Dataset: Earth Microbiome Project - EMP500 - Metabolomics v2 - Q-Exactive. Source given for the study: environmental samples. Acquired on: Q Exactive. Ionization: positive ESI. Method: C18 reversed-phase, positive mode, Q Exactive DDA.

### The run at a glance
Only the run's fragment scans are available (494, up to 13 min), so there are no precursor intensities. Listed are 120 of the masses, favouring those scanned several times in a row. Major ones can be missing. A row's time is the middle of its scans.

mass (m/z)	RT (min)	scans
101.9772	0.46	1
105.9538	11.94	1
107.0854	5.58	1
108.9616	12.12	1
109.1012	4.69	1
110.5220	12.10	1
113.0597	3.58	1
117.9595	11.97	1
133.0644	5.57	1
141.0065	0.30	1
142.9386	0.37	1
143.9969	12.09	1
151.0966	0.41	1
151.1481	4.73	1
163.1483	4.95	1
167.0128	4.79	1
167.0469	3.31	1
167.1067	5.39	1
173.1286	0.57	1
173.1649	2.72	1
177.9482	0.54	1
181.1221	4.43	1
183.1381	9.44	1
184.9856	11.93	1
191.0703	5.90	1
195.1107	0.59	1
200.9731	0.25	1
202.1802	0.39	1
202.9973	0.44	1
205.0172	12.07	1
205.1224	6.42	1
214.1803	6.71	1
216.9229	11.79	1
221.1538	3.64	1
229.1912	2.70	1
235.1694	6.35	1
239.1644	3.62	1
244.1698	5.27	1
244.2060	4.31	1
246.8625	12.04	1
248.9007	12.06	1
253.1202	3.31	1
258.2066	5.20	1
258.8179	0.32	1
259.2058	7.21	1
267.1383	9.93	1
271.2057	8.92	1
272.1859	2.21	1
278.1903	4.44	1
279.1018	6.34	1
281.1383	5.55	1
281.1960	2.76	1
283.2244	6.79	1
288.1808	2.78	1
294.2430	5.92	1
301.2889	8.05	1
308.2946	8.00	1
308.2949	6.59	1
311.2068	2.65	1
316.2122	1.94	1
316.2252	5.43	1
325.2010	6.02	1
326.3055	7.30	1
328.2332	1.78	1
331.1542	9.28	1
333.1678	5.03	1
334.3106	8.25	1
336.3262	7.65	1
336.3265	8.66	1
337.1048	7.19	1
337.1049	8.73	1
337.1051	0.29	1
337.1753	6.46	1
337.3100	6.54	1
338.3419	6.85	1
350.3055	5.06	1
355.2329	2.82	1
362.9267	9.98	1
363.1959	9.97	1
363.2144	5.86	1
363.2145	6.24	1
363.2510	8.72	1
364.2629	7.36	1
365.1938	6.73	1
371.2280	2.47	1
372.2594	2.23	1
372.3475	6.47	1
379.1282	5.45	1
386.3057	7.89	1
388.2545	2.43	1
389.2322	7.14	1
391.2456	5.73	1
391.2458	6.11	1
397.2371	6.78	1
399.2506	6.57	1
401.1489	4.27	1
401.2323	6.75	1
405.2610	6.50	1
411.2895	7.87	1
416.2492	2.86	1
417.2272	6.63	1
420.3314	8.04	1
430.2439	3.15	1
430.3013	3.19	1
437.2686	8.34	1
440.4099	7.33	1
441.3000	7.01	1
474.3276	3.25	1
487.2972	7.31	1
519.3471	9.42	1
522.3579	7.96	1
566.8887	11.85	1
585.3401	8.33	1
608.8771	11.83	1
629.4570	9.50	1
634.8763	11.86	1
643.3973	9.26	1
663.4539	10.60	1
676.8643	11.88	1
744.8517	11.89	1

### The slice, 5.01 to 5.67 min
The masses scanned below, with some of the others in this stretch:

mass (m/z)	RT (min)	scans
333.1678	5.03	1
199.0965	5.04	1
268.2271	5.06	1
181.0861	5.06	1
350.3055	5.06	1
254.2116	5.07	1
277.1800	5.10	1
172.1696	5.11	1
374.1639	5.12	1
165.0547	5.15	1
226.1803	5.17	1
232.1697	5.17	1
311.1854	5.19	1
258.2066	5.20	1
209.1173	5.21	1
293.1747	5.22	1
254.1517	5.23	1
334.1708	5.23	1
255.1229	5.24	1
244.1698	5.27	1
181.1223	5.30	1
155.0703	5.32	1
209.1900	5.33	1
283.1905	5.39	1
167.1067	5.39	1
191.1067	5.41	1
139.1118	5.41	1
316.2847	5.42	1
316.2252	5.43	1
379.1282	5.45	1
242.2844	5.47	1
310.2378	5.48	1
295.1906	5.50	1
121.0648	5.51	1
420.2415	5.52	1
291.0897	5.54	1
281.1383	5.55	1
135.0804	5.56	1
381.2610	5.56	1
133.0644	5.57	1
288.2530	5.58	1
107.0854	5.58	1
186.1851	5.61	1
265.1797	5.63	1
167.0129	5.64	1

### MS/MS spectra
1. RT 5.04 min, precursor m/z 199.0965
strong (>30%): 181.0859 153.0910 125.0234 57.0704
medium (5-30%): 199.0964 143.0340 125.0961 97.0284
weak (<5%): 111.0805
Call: C10H15O4+; most likely C10H14O4 as [M+H]+. No structure assigned.
Peak assignments: 57.0704 C4H9+ | 97.0284 C5H5O2+ | 125.0234 C6H5O3+ (C4H10O lost) | 125.0961 C8H13O+ (C2H2O3 lost) | 143.0340 C6H7O4+ (C4H8 lost) | 153.0910 C9H13O2+ (CH2O2 lost) | 181.0859 C10H13O3+ (H2O lost) | 199.0964 precursor

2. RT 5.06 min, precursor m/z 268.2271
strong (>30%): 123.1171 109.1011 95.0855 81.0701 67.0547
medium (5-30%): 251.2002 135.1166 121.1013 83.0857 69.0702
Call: Ion formula C16H30NO2+; adduct and structure open.
Peak assignments: 67.0547 C5H7+ | 69.0702 C5H9+ | 81.0701 C6H9+ | 83.0857 C6H11+ | 95.0855 C7H11+ | 109.1011 C8H13+ | 121.1013 C9H13+ | 123.1171 C9H15+ | 135.1166 C10H15+ | 251.2002 C16H27O2+ (NH3 lost)

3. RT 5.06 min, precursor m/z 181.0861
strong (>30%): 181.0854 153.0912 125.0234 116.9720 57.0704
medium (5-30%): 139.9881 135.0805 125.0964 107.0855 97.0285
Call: Comes out with scan 1, and together they fit one molecule, C10H14O4, as [M+H]+ there and [M+H-H2O]+ here. That would make the ion C10H13O3+.
Peak assignments: 57.0704 C4H9+ | 97.0285 C5H5O2+ (C5H8O lost) | 107.0855 C8H11+ (C2H2O3 lost) | 125.0234 C6H5O3+ (C4H8 lost) | 125.0964 C8H13O+ (C2O2 lost) | 135.0805 C9H11O+ (CH2O2 lost) | 153.0912 C9H13O2+ (CO lost) | 181.0854 precursor

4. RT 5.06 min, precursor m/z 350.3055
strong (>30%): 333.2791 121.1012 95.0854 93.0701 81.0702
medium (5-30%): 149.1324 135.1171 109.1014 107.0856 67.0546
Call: Ion formula C22H40NO2+; adduct and structure open.
Peak assignments: 67.0546 C5H7+ | 81.0702 C6H9+ | 93.0701 C7H9+ | 95.0854 C7H11+ | 107.0856 C8H11+ | 109.1014 C8H13+ | 121.1012 C9H13+ | 135.1171 C10H15+ | 149.1324 C11H17+ | 333.2791 C22H37O2+ (NH3 lost)

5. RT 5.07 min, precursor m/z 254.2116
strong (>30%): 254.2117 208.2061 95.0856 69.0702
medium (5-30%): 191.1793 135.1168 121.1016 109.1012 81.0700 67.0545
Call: Ion formula C15H28NO2+; adduct and structure open.
Peak assignments: 67.0545 C5H7+ | 69.0702 C5H9+ | 81.0700 C6H9+ | 95.0856 C7H11+ | 109.1012 C8H13+ | 121.1016 C9H13+ | 135.1168 C10H15+ | 191.1793 C14H23+ (CH5NO2 lost) | 208.2061 C14H26N+ (CH2O2 lost) | 254.2117 precursor

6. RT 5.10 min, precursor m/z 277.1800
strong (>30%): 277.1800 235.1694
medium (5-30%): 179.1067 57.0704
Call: Ion formula C17H25O3+; adduct and structure open.
Peak assignments: 57.0704 C4H9+ | 179.1067 C11H15O2+ (C6H10O lost) | 235.1694 C15H23O2+ (C2H2O lost) | 277.1800 precursor

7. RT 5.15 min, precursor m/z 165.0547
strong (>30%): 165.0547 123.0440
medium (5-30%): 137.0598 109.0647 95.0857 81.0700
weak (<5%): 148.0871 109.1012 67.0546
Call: Ion formula C9H9O3+; adduct and structure open.
Peak assignments: 81.0700 C6H9+ (C3O3 lost) | 109.0647 C7H9O+ (C2O2 lost) | 123.0440 C7H7O2+ (C2H2O lost) | 137.0598 C8H9O2+ (CO lost) | 165.0547 precursor

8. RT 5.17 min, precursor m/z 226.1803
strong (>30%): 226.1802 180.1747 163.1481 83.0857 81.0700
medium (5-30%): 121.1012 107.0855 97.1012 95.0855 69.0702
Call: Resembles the [M+H-H2O]+ spectrum of FA 13:1;O2 (m/z 227.1642); the precursor differs by +HN -O. Ion formula C13H24NO2+. Likely change: O replaced by NH (such as acid to amide). The link is tentative.
Peak assignments: 69.0702 C5H9+ | 81.0700 C6H9+ | 83.0857 C6H11+ | 95.0855 C7H11+ | 97.1012 C7H13+ | 107.0855 C8H11+ | 121.1012 C9H13+ | 163.1481 C12H19+ (CH5NO2 lost) | 180.1747 C12H22N+ (CH2O2 lost) | 226.1802 precursor

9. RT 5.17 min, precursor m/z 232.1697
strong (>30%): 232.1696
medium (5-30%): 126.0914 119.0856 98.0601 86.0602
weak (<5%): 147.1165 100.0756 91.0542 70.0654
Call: Ion formula C15H22NO+; adduct and structure open. Class: Benzene and substituted derivatives.
Peak assignments: 86.0602 C4H8NO+ | 91.0542 C7H7+ | 98.0601 C5H8NO+ | 100.0756 C5H10NO+ | 119.0856 C9H11+ | 126.0914 C7H12NO+ | 147.1165 C11H15+ (C4H7NO lost) | 232.1696 precursor

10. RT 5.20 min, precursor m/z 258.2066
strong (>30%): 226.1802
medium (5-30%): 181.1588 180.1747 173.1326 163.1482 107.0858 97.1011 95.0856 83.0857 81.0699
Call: C14H28NO3+; most likely C14H27NO3 as [M+H]+. No structure assigned. Class: Fatty Acyls.
Peak assignments: 81.0699 C6H9+ | 83.0857 C6H11+ | 95.0856 C7H11+ | 97.1011 C7H13+ | 107.0858 C8H11+ | 163.1482 C12H19+ | 173.1326 C13H17+ | 180.1747 C12H22N+ (C2H6O3 lost) | 181.1588 C12H21O+ (C2H7NO2 lost) | 226.1802 C13H24NO2+ (CH4O lost)
Possible structures for C14H27NO3 [M+H]+ (probability): COC(=O)CCCCCCCCCCCC(N)=O (in silico) 9% | 14-amino-14-oxotetradecanoic acid, NC(=O)CCCCCCCCCCCCC(=O)O (in silico) 3% | other 88%

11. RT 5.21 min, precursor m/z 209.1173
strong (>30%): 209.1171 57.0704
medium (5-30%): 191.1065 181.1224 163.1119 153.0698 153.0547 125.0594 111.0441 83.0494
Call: Ion formula C12H17O3+; adduct and structure open.
Peak assignments: 57.0704 C4H9+ | 83.0494 C5H7O+ | 111.0441 C6H7O2+ (C6H10O lost) | 125.0594 C7H9O2+ (C5H8O lost) | 153.0547 C8H9O3+ (C4H8 lost) | 163.1119 C11H15O+ (CH2O2 lost) | 181.1224 C11H17O2+ (CO lost) | 191.1065 C12H15O2+ (H2O lost) | 209.1171 precursor

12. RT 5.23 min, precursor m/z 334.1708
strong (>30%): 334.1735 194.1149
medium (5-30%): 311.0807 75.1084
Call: Best ion formula, uncertain: C17H26NaO5+. What was isolated is the M+1 isotope of that ion.

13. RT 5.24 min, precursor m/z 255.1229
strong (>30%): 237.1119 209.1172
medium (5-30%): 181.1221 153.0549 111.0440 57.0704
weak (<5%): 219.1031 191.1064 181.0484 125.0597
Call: C13H19O5+; most likely C13H18O5 as [M+H]+. No structure assigned.
Peak assignments: 57.0704 C4H9+ | 111.0440 C6H7O2+ | 153.0549 C8H9O3+ | 181.1221 C11H17O2+ (C2H2O3 lost) | 191.1064 C12H15O2+ (CH2O2 + H2O lost) | 209.1172 C12H17O3+ (CH2O2 lost) | 237.1119 C13H17O4+ (H2O lost)
Possible structures for C13H18O5 [M+H]+ (probability): CC(=O)C(CC(=O)O)C1=C(O)CC(C)(C)CC1=O 26% | CC1(C)CC(=O)C(=C(O)CCCC(=O)O)C(=O)C1 22% | CC1(C)CC2(C)CC(=O)C1C(C(=O)O)C2C(=O)O 9% | other 43%

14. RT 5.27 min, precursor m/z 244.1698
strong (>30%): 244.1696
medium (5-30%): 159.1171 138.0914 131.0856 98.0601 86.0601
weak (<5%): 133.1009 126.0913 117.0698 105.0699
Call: Best ion formula, uncertain: C16H22NO+.
Peak assignments: 86.0601 C4H8NO+ | 98.0601 C5H8NO+ | 105.0699 C8H9+ | 117.0698 C9H9+ | 126.0913 C7H12NO+ | 131.0856 C10H11+ | 133.1009 C10H13+ | 138.0914 C8H12NO+ | 159.1171 C12H15+ (C4H7NO lost) | 244.1696 precursor

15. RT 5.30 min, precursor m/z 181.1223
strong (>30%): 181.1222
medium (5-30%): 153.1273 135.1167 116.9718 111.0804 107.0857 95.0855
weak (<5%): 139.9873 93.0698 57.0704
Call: Ion formula C11H17O2+; adduct and structure open.
Peak assignments: 57.0704 C4H9+ | 93.0698 C7H9+ (C4H8O2 lost) | 95.0855 C7H11+ (C4H6O2 lost) | 107.0857 C8H11+ (C3H6O2 lost) | 111.0804 C7H11O+ (C4H6O lost) | 135.1167 C10H15+ (CH2O2 lost) | 153.1273 C10H17O+ (CO lost) | 181.1222 precursor

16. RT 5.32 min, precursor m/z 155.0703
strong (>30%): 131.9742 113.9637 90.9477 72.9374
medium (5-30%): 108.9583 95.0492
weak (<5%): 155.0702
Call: Ion formula C8H11O3+; adduct and structure open. Some main peaks are unassigned, so the spectrum may be mixed.

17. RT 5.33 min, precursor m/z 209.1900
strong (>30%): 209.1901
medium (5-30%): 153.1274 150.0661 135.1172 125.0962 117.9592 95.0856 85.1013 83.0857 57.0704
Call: Ion formula C14H25O+; adduct and structure open.
Peak assignments: 57.0704 C4H9+ | 83.0857 C6H11+ | 85.1013 C6H13+ | 95.0856 C7H11+ | 125.0962 C8H13O+ (C6H12 lost) | 135.1172 C10H15+ (C4H10O lost) | 153.1274 C10H17O+ (C4H8 lost) | 209.1901 precursor

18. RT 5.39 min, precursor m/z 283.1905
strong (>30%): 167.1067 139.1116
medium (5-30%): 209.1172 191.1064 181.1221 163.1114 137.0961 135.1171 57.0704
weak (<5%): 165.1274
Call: C16H27O4+; most likely C16H26O4 as [M+H]+. No structure assigned.
Peak assignments: 57.0704 C4H9+ | 135.1171 C10H15+ | 137.0961 C9H13O+ | 139.1116 C9H15O+ | 163.1114 C11H15O+ | 165.1274 C11H17O+ | 167.1067 C10H15O2+ | 181.1221 C11H17O2+ | 209.1172 C12H17O3+ (C4H10O lost)

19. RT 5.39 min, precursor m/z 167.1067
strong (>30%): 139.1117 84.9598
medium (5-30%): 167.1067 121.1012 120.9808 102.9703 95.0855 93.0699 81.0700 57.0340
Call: Ion formula C10H15O2+; adduct and structure open.
Peak assignments: 57.0340 C3H5O+ | 81.0700 C6H9+ (C4H6O2 lost) | 93.0699 C7H9+ (C3H6O2 lost) | 95.0855 C7H11+ (C3H4O2 lost) | 121.1012 C9H13+ (CH2O2 lost) | 139.1117 C9H15O+ (CO lost) | 167.1067 precursor
Possible structures for C10H14O2 [M+H]+ (probability): Camphorquinone, CC12CCC(C(=O)C1=O)C2(C)C 35% | other 65%

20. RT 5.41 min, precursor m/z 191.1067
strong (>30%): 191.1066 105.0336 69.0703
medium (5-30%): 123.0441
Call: Ion formula C12H15O2+; adduct and structure open.
Peak assignments: 69.0703 C5H9+ | 105.0336 C7H5O+ (C5H10O lost) | 123.0441 C7H7O2+ (C5H8 lost) | 191.1066 precursor

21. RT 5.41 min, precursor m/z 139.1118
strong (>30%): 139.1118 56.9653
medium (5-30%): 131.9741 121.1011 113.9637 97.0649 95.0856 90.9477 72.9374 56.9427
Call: Ion formula C9H15O+; adduct and structure open. This scan alone may not settle the call. Some main peaks are unassigned, so the spectrum may be mixed.

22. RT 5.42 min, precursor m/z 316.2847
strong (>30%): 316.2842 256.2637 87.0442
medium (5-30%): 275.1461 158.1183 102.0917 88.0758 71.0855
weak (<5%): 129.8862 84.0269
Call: Tentatively 2-[dodecyl(2-hydroxyethyl)amino]ethyl acetate, CCCCCCCCCCCCN(CCO)CCOC(C)=O or a related isomer (C18H37NO3, [M+H]+).
Peak assignments: 71.0855 C5H11+ | 87.0442 C4H7O2+ | 88.0758 C4H10NO+ | 102.0917 C5H12NO+ | 158.1183 C8H16NO2+ | 256.2637 C16H34NO+ (C2H4O2 lost) | 316.2842 precursor
Possible structures for C18H37NO3 [M+H]+ (probability): 2-[dodecyl(2-hydroxyethyl)amino]ethyl acetate, CCCCCCCCCCCCN(CCO)CCOC(C)=O 35% | other 65%

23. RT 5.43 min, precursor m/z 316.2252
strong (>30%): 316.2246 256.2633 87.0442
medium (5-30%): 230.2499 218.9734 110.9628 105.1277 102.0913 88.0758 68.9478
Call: Ion formula C18H31NNaO2+; adduct and structure open. Another ion of the same compound would help confirm this.
Peak assignments: 87.0442 C4H7O2+ | 88.0758 C4H10NO+ | 102.0913 C5H12NO+ | 316.2246 precursor

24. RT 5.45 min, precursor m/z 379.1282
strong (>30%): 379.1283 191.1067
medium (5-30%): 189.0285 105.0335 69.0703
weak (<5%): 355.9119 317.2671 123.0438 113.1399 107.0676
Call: Small ions: 123.0438 C7H7O2+, 69.0703 C5H9+. Tentative formulas, best first: C13H23N4O7S+ 0.38. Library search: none.

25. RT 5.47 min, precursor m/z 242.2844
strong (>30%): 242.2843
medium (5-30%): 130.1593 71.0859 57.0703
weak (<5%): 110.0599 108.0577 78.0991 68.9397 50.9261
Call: Ion formula C16H36N+; adduct and structure open. Class: Organonitrogen compounds.
Peak assignments: 57.0703 C4H9+ | 71.0859 C5H11+ | 130.1593 C8H20N+ | 242.2843 precursor

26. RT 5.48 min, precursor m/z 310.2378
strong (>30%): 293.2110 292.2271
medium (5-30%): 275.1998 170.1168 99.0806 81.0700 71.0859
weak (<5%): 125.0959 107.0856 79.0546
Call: Ion formula C18H32NO3+; adduct and structure open. This scan alone may not settle the call.
Peak assignments: 71.0859 C5H11+ | 79.0546 C6H7+ | 81.0700 C6H9+ | 99.0806 C6H11O+ | 107.0856 C8H11+ | 125.0959 C8H13O+ | 170.1168 C9H16NO2+ | 275.1998 C18H27O2+ (H2O + NH3 lost) | 292.2271 C18H30NO2+ (H2O lost) | 293.2110 C18H29O3+ (NH3 lost)

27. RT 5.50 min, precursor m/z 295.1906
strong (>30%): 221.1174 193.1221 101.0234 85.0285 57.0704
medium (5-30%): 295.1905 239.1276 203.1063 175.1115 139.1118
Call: C17H27O4+; most likely C17H26O4 as [M+H]+. No structure assigned.
Peak assignments: 57.0704 C4H9+ | 85.0285 C4H5O2+ | 101.0234 C4H5O3+ | 139.1118 C9H15O+ | 175.1115 C12H15O+ | 193.1221 C12H17O2+ | 221.1174 C13H17O3+ (C4H10O lost) | 239.1276 C13H19O4+ (C4H8 lost) | 295.1905 precursor

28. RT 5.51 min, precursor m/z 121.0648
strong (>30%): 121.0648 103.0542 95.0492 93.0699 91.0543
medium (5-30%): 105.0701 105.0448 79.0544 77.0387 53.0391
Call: Ion formula C8H9O+; adduct and structure open.
Peak assignments: 53.0391 C4H5+ (C4H4O lost) | 77.0387 C6H5+ (C2H4O lost) | 79.0544 C6H7+ (C2H2O lost) | 91.0543 C7H7+ (CH2O lost) | 93.0699 C7H9+ (CO lost) | 95.0492 C6H7O+ (C2H2 lost) | 103.0542 C8H7+ (H2O lost) | 121.0648 precursor

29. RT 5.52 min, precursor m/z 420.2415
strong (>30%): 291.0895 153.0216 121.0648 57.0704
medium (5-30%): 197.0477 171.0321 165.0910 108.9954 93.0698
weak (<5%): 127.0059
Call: [M+NH4]+ of C20H34O6S, probably entsufon, CC(C)(C)CC(C)(C)c1ccc(OCCOCCOCCS(=O)(=O)O)cc1. Class: Benzene and substituted derivatives.
Peak assignments: 57.0704 C4H9+ (piece *C(C)(C)C) | 93.0698 C7H9+ | 108.9954 C2H5O3S+ | 121.0648 C8H9O+ | 153.0216 C4H9O4S+ (piece *CCOCCS(=O)(=O)O) | 165.0910 C10H13O2+ | 171.0321 C4H11O5S+ (piece *OCCOCCS(=O)(=O)O) | 197.0477 C6H13O5S+ (piece *CCOCCOCCS(=O)(=O)O) | 291.0895 C12H19O6S+ (piece *c1ccc(OCCOCCOCCS(=O)(=O)O)cc1)
Possible structures for C20H34O6S [M+NH4]+ (probability): entsufon, CC(C)(C)CC(C)(C)c1ccc(OCCOCCOCCS(=O)(=O)O)cc1 80% | other 20%

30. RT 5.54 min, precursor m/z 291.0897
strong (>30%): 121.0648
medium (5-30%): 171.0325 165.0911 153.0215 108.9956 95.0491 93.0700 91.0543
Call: Tentative formulas, best first: C12H19O6S+ 0.62; C14H16N2O3P+ 0.38. Top candidate: [M+H]+ of C12H18O6S. If C12H19O6S+: assigned product ions: 171.0325 C4H11O5S+, 165.0911 C10H13O2+, 153.0215 C4H9O4S+, 121.0648 C8H9O+, 108.9956 C2H5O3S+, 95.0491 C6H7O+, 93.0700 C7H9+, 91.0543 C7H7+. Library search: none.

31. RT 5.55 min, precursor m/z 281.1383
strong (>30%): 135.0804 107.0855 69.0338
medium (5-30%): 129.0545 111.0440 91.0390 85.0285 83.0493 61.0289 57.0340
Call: Ion formula C15H21O5+; adduct and structure open.
Peak assignments: 57.0340 C3H5O+ | 61.0289 C2H5O2+ | 69.0338 C4H5O+ | 83.0493 C5H7O+ | 85.0285 C4H5O2+ | 91.0390 C3H7O3+ | 107.0855 C8H11+ | 111.0440 C6H7O2+ | 129.0545 C6H9O3+ | 135.0804 C9H11O+
Possible structures for C15H22O6 [M+H-H2O]+ (probability): Cc1ccc(C2OC(CO)C(O)C(C(O)CO)O2)cc1C 27% | Cc1ccc(C2OCC(O)C(C(O)C(O)CO)O2)cc1C 9% | Cc1ccc(C2OCC(O)C(C(O)C(O)CO)O2)c(C)c1 7% | other 57%

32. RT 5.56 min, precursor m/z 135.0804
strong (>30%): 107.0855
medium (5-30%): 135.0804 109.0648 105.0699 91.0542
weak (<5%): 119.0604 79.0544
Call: Ion formula C9H11O+; adduct and structure open. Class: Benzene and substituted derivatives.
Peak assignments: 79.0544 C6H7+ (C3H4O lost) | 91.0542 C7H7+ (C2H4O lost) | 105.0699 C8H9+ (CH2O lost) | 107.0855 C8H11+ (CO lost) | 109.0648 C7H9O+ (C2H2 lost) | 135.0804 precursor

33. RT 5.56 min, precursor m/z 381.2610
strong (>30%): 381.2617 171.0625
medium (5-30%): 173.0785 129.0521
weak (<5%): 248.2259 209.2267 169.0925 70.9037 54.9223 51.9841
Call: Tentative formulas, best first: C20H38NaO5+ 0.12. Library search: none.

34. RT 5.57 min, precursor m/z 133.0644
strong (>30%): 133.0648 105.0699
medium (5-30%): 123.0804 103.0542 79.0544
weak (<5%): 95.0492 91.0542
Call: Ion formula C9H9O+; adduct and structure open. Class: Benzene and substituted derivatives.
Peak assignments: 79.0544 C6H7+ (C3H2O lost) | 91.0542 C7H7+ (C2H2O lost) | 95.0492 C6H7O+ (C3H2 lost) | 103.0542 C8H7+ (CH2O lost) | 105.0699 C8H9+ (CO lost) | 133.0648 precursor

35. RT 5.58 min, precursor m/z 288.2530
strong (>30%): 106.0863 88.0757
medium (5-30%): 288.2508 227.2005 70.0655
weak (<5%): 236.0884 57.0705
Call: [M+H]+ of Lauryl diethanolamide (C16H33NO3); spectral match. CCCCCCCCCCCC(=O)N(CCO)CCO The spectrum does not place double bonds or branches. (Lipids and lipid-like molecules > Fatty Acyls).
Peak assignments: 57.0705 C4H9+ | 70.0655 C4H8N+ | 88.0757 C4H10NO+ | 106.0863 C4H12NO2+ | 227.2005 C14H27O2+ (C2H7NO lost) | 288.2508 precursor

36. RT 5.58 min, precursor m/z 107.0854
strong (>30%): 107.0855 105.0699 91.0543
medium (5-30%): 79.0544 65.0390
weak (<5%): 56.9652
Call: Ion formula C8H11+; adduct and structure open.
Peak assignments: 65.0390 C5H5+ (C3H6 lost) | 79.0544 C6H7+ (C2H4 lost) | 91.0543 C7H7+ (CH4 lost) | 107.0855 precursor

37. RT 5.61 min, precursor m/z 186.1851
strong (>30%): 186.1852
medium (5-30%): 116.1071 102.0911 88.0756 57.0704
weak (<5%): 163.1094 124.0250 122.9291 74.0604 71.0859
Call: C11H24NO+; most likely C11H23NO as [M+H]+. No structure assigned.
Peak assignments: 57.0704 C4H9+ | 71.0859 C5H11+ | 74.0604 C3H8NO+ | 88.0756 C4H10NO+ (C7H14 lost) | 102.0911 C5H12NO+ (C6H12 lost) | 116.1071 C6H14NO+ (C5H10 lost) | 186.1852 precursor
Possible structures for C11H23NO [M+H]+ (probability): N-pentylhexanamide, CCCCCNC(=O)CCCCC 4% | N,N-dimethylnonanamide, CCCCCCCCC(=O)N(C)C 3% | undecanamide, CCCCCCCCCCC(N)=O 3% | other 90%

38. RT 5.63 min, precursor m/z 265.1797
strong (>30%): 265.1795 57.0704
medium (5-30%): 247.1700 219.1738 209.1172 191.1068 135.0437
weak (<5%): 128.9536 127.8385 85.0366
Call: Ion formula C16H25O3+; adduct and structure open.
Peak assignments: 57.0704 C4H9+ | 135.0437 C8H7O2+ | 191.1068 C12H15O2+ (C4H10O lost) | 209.1172 C12H17O3+ (C4H8 lost) | 219.1738 C15H23O+ (CH2O2 lost) | 247.1700 C16H23O2+ (H2O lost) | 265.1795 precursor

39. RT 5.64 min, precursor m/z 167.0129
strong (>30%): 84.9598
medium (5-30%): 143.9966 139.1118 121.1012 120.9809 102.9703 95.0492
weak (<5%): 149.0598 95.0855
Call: Likely inorganic or metal-containing ion.

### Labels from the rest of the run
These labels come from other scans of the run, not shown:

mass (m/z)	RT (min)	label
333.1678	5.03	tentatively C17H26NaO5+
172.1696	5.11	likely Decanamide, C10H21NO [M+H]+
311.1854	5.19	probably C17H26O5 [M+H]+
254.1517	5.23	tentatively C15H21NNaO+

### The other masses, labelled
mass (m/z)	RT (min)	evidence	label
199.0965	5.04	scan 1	probably C10H14O4 [M+H]+
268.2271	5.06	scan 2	C16H30NO2+
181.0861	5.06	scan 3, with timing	probably [M+H-H2O]+ of the molecule that gives 199.0965 (C10H14O4)
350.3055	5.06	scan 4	C22H40NO2+
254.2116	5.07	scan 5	C15H28NO2+
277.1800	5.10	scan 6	C17H25O3+
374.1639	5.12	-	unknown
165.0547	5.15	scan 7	C9H9O3+
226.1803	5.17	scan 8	C13H24NO2+
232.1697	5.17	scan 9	C15H22NO+
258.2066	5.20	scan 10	probably C14H27NO3 [M+H]+
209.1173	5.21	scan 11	C12H17O3+
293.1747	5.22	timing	probably [M+H-H2O]+ of the molecule that gives 311.1854 (C17H26O5)
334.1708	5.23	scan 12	perhaps an isotope peak of C17H26NaO5+
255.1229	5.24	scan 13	probably C13H18O5 [M+H]+
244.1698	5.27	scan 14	tentatively C16H22NO+
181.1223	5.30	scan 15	C11H17O2+
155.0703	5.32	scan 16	probably C8H11O3+ (the spectrum may be mixed)
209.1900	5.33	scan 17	C14H25O+
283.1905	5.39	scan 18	probably C16H26O4 [M+H]+
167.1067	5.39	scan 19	C10H15O2+
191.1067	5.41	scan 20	C12H15O2+
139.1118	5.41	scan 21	probably C9H15O+ (the spectrum may be mixed)
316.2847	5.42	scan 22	tentatively 2-[dodecyl(2-hydroxyethyl)amino]ethyl acetate or an isomer, C18H37NO3 [M+H]+, usually a lab contaminant
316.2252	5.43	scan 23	probably C18H31NNaO2+
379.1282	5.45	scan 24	unknown
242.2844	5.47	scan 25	C16H36N+
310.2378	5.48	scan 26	probably C18H32NO3+
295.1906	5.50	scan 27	probably C17H26O4 [M+H]+
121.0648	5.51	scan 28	C8H9O+
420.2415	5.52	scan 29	likely entsufon, C20H34O6S [M+NH4]+, usually a lab contaminant
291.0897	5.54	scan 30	unknown
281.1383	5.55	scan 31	C15H21O5+
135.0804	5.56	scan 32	C9H11O+
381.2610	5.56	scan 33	unknown
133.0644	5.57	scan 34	C9H9O+
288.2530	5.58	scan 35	putatively Lauryl diethanolamide or an isomer, C16H33NO3 [M+H]+, usually a lab contaminant
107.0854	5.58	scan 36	C8H11+
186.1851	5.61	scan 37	probably C11H23NO [M+H]+
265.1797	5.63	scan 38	C16H25O3+
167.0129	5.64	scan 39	probably an inorganic or metal-containing ion

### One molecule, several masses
- At 5.04 min, 2 masses probably come from one molecule, C10H14O4: 199.0965 [M+H]+ and 181.0861 [M+H-H2O]+.
- At 5.19 min, 2 masses probably come from one molecule, C17H26O5: 311.1854 [M+H]+ and 293.1747 [M+H-H2O]+.